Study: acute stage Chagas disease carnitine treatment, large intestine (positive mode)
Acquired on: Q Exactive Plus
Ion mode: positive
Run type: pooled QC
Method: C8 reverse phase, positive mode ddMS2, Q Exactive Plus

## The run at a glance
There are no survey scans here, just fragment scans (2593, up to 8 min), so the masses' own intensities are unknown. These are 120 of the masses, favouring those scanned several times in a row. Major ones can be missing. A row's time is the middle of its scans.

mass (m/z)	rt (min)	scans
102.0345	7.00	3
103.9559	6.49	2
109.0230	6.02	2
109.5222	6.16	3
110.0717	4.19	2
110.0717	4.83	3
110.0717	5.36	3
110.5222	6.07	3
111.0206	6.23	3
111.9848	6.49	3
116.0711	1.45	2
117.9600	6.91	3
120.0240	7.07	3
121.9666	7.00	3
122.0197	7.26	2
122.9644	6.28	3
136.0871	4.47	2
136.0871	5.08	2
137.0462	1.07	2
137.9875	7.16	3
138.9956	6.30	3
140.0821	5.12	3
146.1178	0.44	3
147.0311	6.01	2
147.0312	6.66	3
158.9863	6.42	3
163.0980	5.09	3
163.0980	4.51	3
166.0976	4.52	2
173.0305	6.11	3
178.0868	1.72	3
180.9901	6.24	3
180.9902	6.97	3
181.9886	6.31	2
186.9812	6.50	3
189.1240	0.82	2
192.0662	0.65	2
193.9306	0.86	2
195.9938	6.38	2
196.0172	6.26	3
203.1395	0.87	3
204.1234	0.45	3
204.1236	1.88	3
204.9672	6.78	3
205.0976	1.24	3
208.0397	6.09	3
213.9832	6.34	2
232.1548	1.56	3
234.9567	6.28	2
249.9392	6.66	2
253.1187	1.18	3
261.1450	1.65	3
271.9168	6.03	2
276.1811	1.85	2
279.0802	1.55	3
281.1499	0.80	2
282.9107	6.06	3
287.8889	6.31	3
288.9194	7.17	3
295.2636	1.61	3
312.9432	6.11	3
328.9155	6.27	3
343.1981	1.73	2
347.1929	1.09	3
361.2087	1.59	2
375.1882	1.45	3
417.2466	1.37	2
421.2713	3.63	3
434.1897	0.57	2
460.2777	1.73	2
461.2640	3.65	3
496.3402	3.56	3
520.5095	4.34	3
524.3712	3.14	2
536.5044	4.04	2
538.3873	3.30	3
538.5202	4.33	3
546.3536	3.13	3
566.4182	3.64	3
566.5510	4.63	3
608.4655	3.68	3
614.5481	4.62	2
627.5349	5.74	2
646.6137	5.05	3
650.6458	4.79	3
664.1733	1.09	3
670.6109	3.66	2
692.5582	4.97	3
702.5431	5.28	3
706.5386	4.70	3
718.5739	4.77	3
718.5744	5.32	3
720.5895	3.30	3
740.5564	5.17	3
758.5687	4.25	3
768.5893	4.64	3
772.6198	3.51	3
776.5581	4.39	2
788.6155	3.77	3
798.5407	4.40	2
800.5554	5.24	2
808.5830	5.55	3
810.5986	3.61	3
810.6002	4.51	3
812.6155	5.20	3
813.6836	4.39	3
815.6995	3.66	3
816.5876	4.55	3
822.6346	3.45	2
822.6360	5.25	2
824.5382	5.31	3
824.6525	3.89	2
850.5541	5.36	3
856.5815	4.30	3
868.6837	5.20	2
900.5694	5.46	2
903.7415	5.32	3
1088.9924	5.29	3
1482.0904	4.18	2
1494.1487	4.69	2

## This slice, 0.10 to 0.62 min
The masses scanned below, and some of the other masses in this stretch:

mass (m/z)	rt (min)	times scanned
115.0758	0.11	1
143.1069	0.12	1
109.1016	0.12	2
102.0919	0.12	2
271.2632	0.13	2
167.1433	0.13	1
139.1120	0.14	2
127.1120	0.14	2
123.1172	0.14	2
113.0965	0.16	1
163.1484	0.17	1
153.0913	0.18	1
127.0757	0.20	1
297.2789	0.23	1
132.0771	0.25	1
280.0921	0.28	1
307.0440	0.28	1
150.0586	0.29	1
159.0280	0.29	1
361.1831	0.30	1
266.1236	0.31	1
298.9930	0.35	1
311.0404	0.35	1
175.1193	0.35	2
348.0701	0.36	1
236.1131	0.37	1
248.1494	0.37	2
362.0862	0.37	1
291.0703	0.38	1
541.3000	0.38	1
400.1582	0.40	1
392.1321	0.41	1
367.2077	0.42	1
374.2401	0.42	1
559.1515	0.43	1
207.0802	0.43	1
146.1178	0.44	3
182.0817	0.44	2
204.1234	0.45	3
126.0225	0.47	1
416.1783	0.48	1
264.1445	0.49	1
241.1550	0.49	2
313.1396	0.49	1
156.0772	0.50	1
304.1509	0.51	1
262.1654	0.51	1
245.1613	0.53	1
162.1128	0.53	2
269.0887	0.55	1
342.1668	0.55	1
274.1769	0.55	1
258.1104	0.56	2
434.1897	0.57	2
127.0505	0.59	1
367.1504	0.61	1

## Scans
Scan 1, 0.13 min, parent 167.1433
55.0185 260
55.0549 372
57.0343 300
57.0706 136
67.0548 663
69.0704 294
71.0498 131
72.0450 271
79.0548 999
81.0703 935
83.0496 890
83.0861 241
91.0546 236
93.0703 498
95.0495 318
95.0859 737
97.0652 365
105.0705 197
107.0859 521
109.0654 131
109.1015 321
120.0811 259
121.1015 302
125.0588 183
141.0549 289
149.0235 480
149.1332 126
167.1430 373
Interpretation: Losses from the precursor: H2O to 149.1332, C2H6O to 121.1015. Low-mass fragments fit 149.1332 C11H17+, 121.1015 C9H13+, 109.1015 C8H13+, 109.0654 C7H9O+, 107.0859 C8H11+, 97.0652 C6H9O+, 95.0859 C7H11+, 95.0495 C6H7O+, 93.0703 C7H9+, 83.0861 C6H11+, 83.0496 C5H7O+, 81.0703 C6H9+, 79.0548 C6H7+, 71.0498 C4H7O+, 69.0704 C5H9+, 67.0548 C5H7+, 57.0706 C4H9+, 57.0343 C3H5O+, 55.0549 C4H7+, 55.0185 C3H3O+.

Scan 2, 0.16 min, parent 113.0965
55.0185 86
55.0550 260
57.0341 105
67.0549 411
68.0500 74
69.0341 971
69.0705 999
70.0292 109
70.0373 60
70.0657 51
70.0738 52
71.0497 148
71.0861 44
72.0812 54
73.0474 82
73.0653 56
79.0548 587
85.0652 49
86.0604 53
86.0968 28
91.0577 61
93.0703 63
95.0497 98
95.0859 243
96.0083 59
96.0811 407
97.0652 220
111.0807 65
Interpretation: Ion C7H13O+, likely [M+H]+ of C7H12O; structure open.
Peaks: 55.0185 C3H3O+ | 55.0550 C4H7+ | 57.0341 C3H5O+ | 67.0549 C5H7+ | 69.0341 C4H5O+ | 69.0705 C5H9+ | 71.0497 C4H7O+ | 71.0861 C5H11+ | 73.0653 C4H9O+ | 79.0548 C6H7+ | 85.0652 C5H9O+ | 95.0859 C7H11+ | 97.0652 C6H9O+

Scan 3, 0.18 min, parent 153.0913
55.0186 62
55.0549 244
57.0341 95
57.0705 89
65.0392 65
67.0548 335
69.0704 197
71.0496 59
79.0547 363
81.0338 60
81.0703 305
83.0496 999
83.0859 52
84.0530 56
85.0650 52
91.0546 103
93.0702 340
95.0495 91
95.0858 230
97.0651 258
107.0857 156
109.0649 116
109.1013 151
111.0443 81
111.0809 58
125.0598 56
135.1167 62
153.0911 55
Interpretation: The ion is C9H13O2+.
Peaks: 55.0186 C3H3O+ | 55.0549 C4H7+ | 57.0341 C3H5O+ | 57.0705 C4H9+ | 65.0392 C5H5+ | 67.0548 C5H7+ | 69.0704 C5H9+ | 71.0496 C4H7O+ | 79.0547 C6H7+ | 81.0338 C5H5O+ | 81.0703 C6H9+ | 83.0496 C5H7O+ | 83.0859 C6H11+ | 85.0650 C5H9O+ | 91.0546 C7H7+ | 93.0702 C7H9+ | 95.0495 C6H7O+ | 95.0858 C7H11+ | 97.0651 C6H9O+ | 107.0857 C8H11+ | 109.0649 C7H9O+ | 109.1013 C8H13+ | 111.0443 C6H7O2+ | 111.0809 C7H11O+ | 125.0598 C7H9O2+ | 153.0911 C9H13O2+ precursor

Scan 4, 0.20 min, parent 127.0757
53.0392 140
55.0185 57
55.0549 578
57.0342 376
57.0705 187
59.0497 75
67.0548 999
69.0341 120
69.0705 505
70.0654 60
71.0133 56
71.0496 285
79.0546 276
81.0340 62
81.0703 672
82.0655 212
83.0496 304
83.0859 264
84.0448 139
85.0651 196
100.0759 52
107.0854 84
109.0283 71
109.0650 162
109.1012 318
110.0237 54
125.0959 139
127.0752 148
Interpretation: Ion C7H11O2+, likely [M+H]+ of C7H10O2; structure open.
Peaks: 53.0392 C4H5+ | 55.0185 C3H3O+ | 55.0549 C4H7+ | 57.0342 C3H5O+ | 57.0705 C4H9+ | 59.0497 C3H7O+ | 67.0548 C5H7+ | 69.0341 C4H5O+ | 69.0705 C5H9+ | 71.0133 C3H3O2+ | 71.0496 C4H7O+ | 79.0546 C6H7+ | 81.0340 C5H5O+ | 81.0703 C6H9+ | 83.0496 C5H7O+ | 83.0859 C6H11+ | 85.0651 C5H9O+ | 109.0650 C7H9O+ | 127.0752 C7H11O2+ precursor

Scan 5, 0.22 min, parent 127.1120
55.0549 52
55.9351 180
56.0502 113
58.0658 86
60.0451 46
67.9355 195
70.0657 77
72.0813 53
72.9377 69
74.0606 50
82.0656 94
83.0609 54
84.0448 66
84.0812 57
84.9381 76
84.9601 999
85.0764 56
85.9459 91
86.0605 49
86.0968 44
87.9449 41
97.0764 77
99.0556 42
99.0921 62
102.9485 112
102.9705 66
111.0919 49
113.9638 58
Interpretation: Best ion formula, uncertain: C8H15O+. A better scan would help confirm this. Some main peaks are unassigned, so the spectrum may be mixed.

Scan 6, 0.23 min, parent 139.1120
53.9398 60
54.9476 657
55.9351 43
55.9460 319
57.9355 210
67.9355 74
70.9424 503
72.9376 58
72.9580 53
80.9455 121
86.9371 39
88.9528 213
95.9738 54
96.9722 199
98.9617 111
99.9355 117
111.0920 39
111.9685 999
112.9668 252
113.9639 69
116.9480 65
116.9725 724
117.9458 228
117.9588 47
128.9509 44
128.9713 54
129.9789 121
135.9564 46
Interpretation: Likely inorganic or metal-containing ion.

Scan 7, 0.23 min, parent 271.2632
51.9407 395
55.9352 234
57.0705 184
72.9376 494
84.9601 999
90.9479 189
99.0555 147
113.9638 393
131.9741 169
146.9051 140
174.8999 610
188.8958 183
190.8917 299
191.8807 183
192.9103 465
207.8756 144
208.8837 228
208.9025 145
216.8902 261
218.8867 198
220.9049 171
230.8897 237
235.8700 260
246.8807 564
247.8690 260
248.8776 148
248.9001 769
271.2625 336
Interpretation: Best ion formula, uncertain: C17H35O2+. A better scan would help confirm this. Some main peaks are unassigned, so the spectrum may be mixed.

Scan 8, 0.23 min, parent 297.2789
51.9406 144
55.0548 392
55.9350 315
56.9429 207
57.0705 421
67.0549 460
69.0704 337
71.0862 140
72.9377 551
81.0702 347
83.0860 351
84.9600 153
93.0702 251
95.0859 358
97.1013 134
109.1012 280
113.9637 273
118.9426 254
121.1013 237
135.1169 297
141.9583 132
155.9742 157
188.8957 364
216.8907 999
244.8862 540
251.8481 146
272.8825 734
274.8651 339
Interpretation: The ion is C19H37O2+. Some main peaks are unassigned, so the spectrum may be mixed.

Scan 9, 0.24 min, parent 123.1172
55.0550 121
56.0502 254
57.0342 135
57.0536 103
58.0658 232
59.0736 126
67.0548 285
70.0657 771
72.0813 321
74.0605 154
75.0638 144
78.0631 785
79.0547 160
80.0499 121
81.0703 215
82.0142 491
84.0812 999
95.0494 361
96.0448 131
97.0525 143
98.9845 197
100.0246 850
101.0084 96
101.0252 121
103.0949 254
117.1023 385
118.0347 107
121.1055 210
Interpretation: Losses from the precursor: C3H6 to 81.0703, C4H8 to 67.0548, C5H8 to 55.0550. Low-mass fragments fit 81.0703 C6H9+, 79.0547 C6H7+, 67.0548 C5H7+, 55.0550 C4H7+.

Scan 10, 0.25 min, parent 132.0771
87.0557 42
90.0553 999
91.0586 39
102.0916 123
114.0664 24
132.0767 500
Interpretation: [M+H]+ of C4H9N3O2, probably Creatine, CN(CC(=O)O)C(=N)N. Likely class: Carboxylic acids and derivatives.
Peaks: 87.0557 C3H7N2O+ | 90.0553 C3H8NO2+ | 132.0767 C4H10N3O2+ precursor
Possible structures for C4H9N3O2 [M+H]+ (probability): Creatine, CN(CC(=O)O)C(=N)N 84% | none of these 16%

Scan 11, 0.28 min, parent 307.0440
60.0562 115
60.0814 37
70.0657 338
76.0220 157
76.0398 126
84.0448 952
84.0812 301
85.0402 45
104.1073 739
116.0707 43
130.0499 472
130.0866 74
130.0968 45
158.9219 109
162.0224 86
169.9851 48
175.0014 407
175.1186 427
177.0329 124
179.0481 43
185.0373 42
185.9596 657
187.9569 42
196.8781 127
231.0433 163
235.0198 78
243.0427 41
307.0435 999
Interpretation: Losses from the precursor: C5H8O4 to 175.0014. Low-mass fragments fit 130.0866 C6H12NO2+, 130.0499 C5H8NO3+, 104.1073 C5H14NO+, 84.0812 C5H10N+, 84.0448 C4H6NO+, 76.0398 C2H6NO2+, 70.0657 C4H8N+. Commonly read as 104.1073 (choline), 84.0812 (lysine or pipecolate immonium), 84.0448 (glutamate or glutamine fragment), though other structures fit.

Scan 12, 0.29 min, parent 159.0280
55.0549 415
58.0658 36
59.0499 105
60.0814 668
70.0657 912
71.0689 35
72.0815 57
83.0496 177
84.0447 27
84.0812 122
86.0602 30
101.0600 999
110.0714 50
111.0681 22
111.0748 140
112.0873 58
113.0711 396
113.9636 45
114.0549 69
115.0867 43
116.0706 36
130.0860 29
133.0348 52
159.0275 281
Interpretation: Low-mass fragments fit 83.0496 C5H7O+, 59.0499 C3H7O+, 55.0549 C4H7+.

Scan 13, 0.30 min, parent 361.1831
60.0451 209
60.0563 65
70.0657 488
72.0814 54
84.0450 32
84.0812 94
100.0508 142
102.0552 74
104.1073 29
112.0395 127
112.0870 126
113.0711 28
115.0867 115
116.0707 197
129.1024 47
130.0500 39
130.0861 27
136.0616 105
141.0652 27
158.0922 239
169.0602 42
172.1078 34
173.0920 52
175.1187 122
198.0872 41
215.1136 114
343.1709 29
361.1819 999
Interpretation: Ion C13H25N6O6+, likely [M+H]+ of C13H24N6O6; structure open. Likely class: Polypeptides.
Peaks: 60.0451 C2H6NO+ | 70.0657 C4H8N+ | 72.0814 C4H10N+ | 84.0450 C4H6NO+ | 84.0812 C5H10N+ | 100.0508 C3H6N3O+ | 102.0552 C4H8NO2+ | 104.1073 C5H14NO+ | 112.0395 C5H6NO2+ | 112.0870 C5H10N3+ | 113.0711 C5H9N2O+ | 115.0867 C5H11N2O+ | 116.0707 C5H10NO2+ | 129.1024 C6H13N2O+ | 130.0500 C5H8NO3+ | 130.0861 C6H12NO2+ | 158.0922 C6H12N3O2+ | 172.1078 C7H14N3O2+ | 173.0920 C7H13N2O3+ | 175.1187 C6H15N4O2+ | 198.0872 C8H12N3O3+ | 215.1136 C8H15N4O3+ | 361.1819 C13H25N6O6+ precursor

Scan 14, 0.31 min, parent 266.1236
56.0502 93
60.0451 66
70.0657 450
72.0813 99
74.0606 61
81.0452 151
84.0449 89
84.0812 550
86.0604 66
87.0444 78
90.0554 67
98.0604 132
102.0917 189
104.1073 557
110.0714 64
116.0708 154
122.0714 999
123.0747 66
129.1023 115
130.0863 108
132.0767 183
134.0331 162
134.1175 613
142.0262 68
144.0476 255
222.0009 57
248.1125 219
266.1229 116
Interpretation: Best ion formula, uncertain: C10H20NO7+. The call may need more than this one scan.
Peaks: 56.0502 C3H6N+ | 60.0451 C2H6NO+ | 70.0657 C4H8N+ | 72.0813 C4H10N+ | 74.0606 C3H8NO+ | 84.0449 C4H6NO+ | 84.0812 C5H10N+ | 86.0604 C4H8NO+ | 87.0444 C4H7O2+ | 90.0554 C3H8NO2+ | 98.0604 C5H8NO+ | 102.0917 C5H12NO+ | 104.1073 C5H14NO+ | 116.0708 C5H10NO2+ | 130.0863 C6H12NO2+ | 134.1175 C6H16NO2+ | 248.1125 C10H18NO6+ | 266.1229 C10H20NO7+ precursor
Possible structures for C10H19NO7 [M+H]+ (probability): O=C(O)CCCNCC1(O)OCC(O)C(O)C1O 24% | 1-[(3-carboxypropyl)amino]-1-deoxy-fructofuranose, O=C(O)CCCNCC1(O)OC(CO)C(O)C1O 10% | OC1CNC(COC2OCC(O)C(O)C2O)C1O 3% | none of these 63%

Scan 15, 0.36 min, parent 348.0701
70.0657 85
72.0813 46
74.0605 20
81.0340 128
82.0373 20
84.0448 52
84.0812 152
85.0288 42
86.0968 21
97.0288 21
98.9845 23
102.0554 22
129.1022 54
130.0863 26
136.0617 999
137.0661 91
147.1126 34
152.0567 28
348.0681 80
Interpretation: C10H14N5O7P, [M+H]+: adenosine 5'-monophosphate or an isomer (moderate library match). Nc1ncnc2c1ncn2C1OC(COP(=O)(O)O)C(O)C1O The isomer 3'-AMP (Nc1ncnc2c1ncn2C1OC(CO)C(OP(=O)(O)O)C1O) fits about as well. Belongs to Purine nucleotides.
Peaks: 97.0288 C5H5O2+ | 348.0681 C10H15N5O7P+ precursor

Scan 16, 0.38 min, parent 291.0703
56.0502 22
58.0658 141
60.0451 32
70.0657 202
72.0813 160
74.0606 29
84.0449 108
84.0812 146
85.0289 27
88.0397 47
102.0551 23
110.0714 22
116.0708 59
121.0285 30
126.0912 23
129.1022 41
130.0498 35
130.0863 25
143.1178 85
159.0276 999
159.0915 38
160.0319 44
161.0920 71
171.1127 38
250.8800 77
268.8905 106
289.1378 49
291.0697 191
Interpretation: [M+Na]+ of C10H12N4O5; best candidate, uncertain: Inosine, O=c1nc[nH]c2c1ncn2C1OC(CO)C(O)C1O. Likely class: Purine nucleosides.
Peaks: 58.0658 C3H8N+ | 70.0657 C4H8N+ | 72.0813 C4H10N+ | 84.0449 C4H6NO+ | 84.0812 C5H10N+ | 88.0397 C3H6NO2+ | 116.0708 C5H10NO2+ | 159.0276 C5H4N4NaO+ | 291.0697 C10H12N4NaO5+ precursor
Possible structures for C10H12N4O5 [M+Na]+ (probability): Inosine, O=c1nc[nH]c2c1ncn2C1OC(CO)C(O)C1O 64% | 2-(hydroxymethyl)-5-(7H-purin-6-yloxy)oxolane-3,4-diol, OCC1OC(Oc2ncnc3nc[nH]c23)C(O)C1O 4% | none of these 32%

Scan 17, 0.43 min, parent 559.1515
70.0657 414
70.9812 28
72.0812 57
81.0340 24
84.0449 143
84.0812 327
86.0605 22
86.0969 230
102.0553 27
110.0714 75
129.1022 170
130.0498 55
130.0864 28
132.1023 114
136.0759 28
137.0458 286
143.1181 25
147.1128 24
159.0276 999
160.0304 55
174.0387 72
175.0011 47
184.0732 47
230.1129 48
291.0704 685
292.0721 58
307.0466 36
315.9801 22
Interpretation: Appears at about the same time as scan 16, and together they fit one molecule, C10H12N4O5, as [M+Na]+ there and [2M+Na]+ here. [2M+Na]+ of C10H12N4O5; best candidate, uncertain: Inosine, O=c1nc[nH]c2c1ncn2C1OC(CO)C(O)C1O. This ion alone may not settle the call.
Peaks: 70.0657 C4H8N+ | 72.0812 C4H10N+ | 84.0449 C4H6NO+ | 84.0812 C5H10N+ | 86.0969 C5H12N+ | 110.0714 C5H8N3+ | 129.1022 C6H13N2O+ | 130.0498 C5H8NO3+ | 132.1023 C6H14NO2+ | 175.0011 C7H4NaO4+ | 230.1129 C8H13N7Na+

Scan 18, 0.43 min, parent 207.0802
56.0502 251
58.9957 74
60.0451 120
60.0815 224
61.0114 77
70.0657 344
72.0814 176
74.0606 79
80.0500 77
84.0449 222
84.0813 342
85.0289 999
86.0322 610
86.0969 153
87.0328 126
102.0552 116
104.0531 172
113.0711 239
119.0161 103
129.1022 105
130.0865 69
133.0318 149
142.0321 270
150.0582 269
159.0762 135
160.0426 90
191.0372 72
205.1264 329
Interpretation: Tentatively Glycylmethionine, CSCCC(NC(=O)CN)C(=O)O or a related isomer (C7H14N2O3S, [M+H]+).
Peaks: 56.0502 C3H6N+ | 58.9957 C2H3S+ | 60.0451 C2H6NO+ | 60.0815 C3H10N+ | 61.0114 C2H5S+ | 70.0657 C4H8N+ | 72.0814 C4H10N+ | 74.0606 C3H8NO+ | 80.0500 C5H6N+ | 84.0449 C4H6NO+ | 84.0813 C5H10N+ | 85.0289 C4H5O2+ | 86.0969 C5H12N+ | 102.0552 C4H8NO2+ | 104.0531 C4H10NS+ | 113.0711 C5H9N2O+ | 119.0161 C4H7O2S+ | 129.1022 C6H13N2O+ | 130.0865 C6H12NO2+ | 133.0318 C5H9O2S+ | 142.0321 C6H8NOS+ | 150.0582 C5H12NO2S+ | 159.0762 C6H11N2O3+ | 160.0426 C6H10NO2S+

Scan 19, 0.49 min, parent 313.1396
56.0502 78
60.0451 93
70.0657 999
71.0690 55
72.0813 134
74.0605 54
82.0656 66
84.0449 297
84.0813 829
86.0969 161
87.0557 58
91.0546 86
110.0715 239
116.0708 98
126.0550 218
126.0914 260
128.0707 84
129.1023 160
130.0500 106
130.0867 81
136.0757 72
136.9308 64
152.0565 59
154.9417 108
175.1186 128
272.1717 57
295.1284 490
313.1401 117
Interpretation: C14H21N2O6+ fits the precursor's mass; [M+H]+ of C14H20N2O6. Structure not assigned.
Peaks: 56.0502 C3H6N+ | 60.0451 C2H6NO+ | 70.0657 C4H8N+ | 72.0813 C4H10N+ | 74.0605 C3H8NO+ | 82.0656 C5H8N+ | 84.0449 C4H6NO+ | 84.0813 C5H10N+ | 86.0969 C5H12N+ | 87.0557 C3H7N2O+ | 91.0546 C7H7+ | 116.0708 C5H10NO2+ | 126.0550 C6H8NO2+ | 126.0914 C7H12NO+ | 128.0707 C6H10NO2+ | 129.1023 C6H13N2O+ | 130.0500 C5H8NO3+ | 130.0867 C6H12NO2+ | 136.0757 C8H10NO+ | 152.0565 C4H10NO5+ | 295.1284 C14H19N2O5+ | 313.1401 C14H21N2O6+ precursor

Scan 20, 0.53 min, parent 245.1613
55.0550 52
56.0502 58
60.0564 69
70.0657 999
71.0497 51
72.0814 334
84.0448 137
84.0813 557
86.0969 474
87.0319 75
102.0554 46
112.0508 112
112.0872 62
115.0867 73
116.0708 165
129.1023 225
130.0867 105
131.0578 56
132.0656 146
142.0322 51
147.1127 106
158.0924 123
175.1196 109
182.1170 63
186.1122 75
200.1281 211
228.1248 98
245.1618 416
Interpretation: Ion C10H21N4O3+, likely [M+H]+ of C10H20N4O3; structure open. Likely class: Carboxylic acids and derivatives.
Peaks: 55.0550 C4H7+ | 56.0502 C3H6N+ | 70.0657 C4H8N+ | 71.0497 C4H7O+ | 72.0814 C4H10N+ | 84.0448 C4H6NO+ | 84.0813 C5H10N+ | 86.0969 C5H12N+ | 102.0554 C4H8NO2+ | 112.0508 C4H6N3O+ | 112.0872 C5H10N3+ | 115.0867 C5H11N2O+ | 116.0708 C5H10NO2+ | 129.1023 C6H13N2O+ | 130.0867 C6H12NO2+ | 132.0656 C5H10NO3+ | 147.1127 C6H15N2O2+ | 158.0924 C6H12N3O2+ | 175.1196 C6H15N4O2+ | 186.1122 C9H16NO3+ | 245.1618 C10H21N4O3+ precursor
Possible structures for C10H20N4O3 [M+H]+ (probability): C4:0 N-Acyl Arginine, CCCC(=O)NC(CCCNC(=N)N)C(=O)O (in silico) 7% | CC(C)C(=O)NC(CCCNC(=N)N)C(=O)O (in silico) 4% | none of these 89%

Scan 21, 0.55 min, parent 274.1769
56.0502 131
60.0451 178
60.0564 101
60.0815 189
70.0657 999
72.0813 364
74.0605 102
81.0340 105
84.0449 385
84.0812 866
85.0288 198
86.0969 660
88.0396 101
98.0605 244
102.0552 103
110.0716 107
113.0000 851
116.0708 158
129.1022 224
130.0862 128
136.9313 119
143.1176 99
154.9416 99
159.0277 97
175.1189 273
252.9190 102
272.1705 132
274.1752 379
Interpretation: Low-mass fragments fit 116.0708 C5H10NO2+, 110.0716 C5H8N3+, 102.0552 C4H8NO2+, 98.0605 C5H8NO+, 88.0396 C3H6NO2+, 86.0969 C5H12N+, 85.0288 C4H5O2+, 84.0812 C5H10N+, 84.0449 C4H6NO+, 81.0340 C5H5O+, 74.0605 C3H8NO+, 72.0813 C4H10N+, 70.0657 C4H8N+, 60.0815 C3H10N+, 60.0451 C2H6NO+, 56.0502 C3H6N+. Commonly read as 86.0969 (leucine or isoleucine immonium), 85.0288 (the acylcarnitine marker), 84.0812 (lysine or pipecolate immonium), though other structures fit.

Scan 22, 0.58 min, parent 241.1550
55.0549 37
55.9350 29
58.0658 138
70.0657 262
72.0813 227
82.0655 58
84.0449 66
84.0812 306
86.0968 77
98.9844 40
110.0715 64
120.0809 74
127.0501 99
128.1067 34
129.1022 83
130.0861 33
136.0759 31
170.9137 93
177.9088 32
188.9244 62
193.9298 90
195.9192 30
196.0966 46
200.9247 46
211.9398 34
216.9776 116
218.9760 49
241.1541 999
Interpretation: The ion is C12H21N2O3+.
Peaks: 55.0549 C4H7+ | 58.0658 C3H8N+ | 70.0657 C4H8N+ | 72.0813 C4H10N+ | 82.0655 C5H8N+ | 84.0449 C4H6NO+ | 84.0812 C5H10N+ | 86.0968 C5H12N+ | 120.0809 C8H10N+ | 127.0501 C5H7N2O2+ | 128.1067 C7H14NO+ | 129.1022 C6H13N2O+ | 130.0861 C6H12NO2+ | 136.0759 C8H10NO+ | 196.0966 C10H14NO3+ | 241.1541 C12H21N2O3+ precursor

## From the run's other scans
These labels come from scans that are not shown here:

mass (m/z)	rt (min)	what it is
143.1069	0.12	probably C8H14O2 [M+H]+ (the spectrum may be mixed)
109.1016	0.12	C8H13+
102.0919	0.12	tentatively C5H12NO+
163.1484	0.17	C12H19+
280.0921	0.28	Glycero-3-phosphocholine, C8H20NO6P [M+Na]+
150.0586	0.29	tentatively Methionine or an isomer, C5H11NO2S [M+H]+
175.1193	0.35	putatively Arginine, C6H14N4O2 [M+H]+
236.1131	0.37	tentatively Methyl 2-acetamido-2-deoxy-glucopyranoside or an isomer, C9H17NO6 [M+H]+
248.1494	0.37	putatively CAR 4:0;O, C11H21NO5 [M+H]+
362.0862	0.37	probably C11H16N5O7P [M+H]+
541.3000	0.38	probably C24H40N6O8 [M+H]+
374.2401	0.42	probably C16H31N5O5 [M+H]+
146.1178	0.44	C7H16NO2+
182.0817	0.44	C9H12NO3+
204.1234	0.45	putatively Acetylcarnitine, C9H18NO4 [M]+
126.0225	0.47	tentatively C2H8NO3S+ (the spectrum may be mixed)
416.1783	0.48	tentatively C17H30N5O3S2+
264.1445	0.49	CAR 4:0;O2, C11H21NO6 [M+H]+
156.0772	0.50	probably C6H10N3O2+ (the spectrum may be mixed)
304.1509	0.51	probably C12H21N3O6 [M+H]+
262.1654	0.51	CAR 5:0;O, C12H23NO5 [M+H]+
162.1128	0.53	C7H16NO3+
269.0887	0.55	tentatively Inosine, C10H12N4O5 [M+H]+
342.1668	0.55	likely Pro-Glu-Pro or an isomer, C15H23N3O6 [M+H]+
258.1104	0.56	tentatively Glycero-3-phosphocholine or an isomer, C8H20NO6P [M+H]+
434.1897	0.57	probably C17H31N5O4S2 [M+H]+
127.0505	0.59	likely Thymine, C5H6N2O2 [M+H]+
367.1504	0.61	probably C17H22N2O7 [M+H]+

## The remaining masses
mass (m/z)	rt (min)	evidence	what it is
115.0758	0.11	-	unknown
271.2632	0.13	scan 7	tentatively C17H35O2+ (the spectrum may be mixed)
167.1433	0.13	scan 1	unknown
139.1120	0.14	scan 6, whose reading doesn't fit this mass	unknown
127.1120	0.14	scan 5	tentatively C8H15O+ (the spectrum may be mixed)
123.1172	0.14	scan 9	unknown
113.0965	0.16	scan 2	probably C7H12O [M+H]+
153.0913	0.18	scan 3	C9H13O2+
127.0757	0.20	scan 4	probably C7H10O2 [M+H]+
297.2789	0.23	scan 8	probably C19H37O2+ (the spectrum may be mixed)
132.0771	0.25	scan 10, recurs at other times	likely Creatine, C4H9N3O2 [M+H]+ (perhaps background, or a peak's tail)
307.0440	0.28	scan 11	unknown
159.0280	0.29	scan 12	unknown
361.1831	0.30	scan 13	probably C13H24N6O6 [M+H]+
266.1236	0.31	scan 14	tentatively C10H20NO7+
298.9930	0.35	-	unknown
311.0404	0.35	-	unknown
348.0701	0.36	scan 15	tentatively adenosine 5'-monophosphate or an isomer, C10H14N5O7P [M+H]+
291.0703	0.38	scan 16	tentatively Inosine, C10H12N4O5 [M+Na]+
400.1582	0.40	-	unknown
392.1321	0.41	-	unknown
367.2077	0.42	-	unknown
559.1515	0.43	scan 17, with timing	probably [2M+Na]+ of the molecule that gives 291.0703 (tentatively Inosine)
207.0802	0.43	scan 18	tentatively Glycylmethionine or an isomer, C7H14N2O3S [M+H]+
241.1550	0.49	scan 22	C12H21N2O3+
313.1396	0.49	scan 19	probably C14H20N2O6 [M+H]+
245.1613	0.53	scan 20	probably C10H20N4O3 [M+H]+
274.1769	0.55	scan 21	unknown

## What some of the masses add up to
- At 0.38 min, 2 masses probably come from one molecule, tentatively Inosine (C10H12N4O5): 291.0703 [M+Na]+ and 559.1515 [2M+Na]+.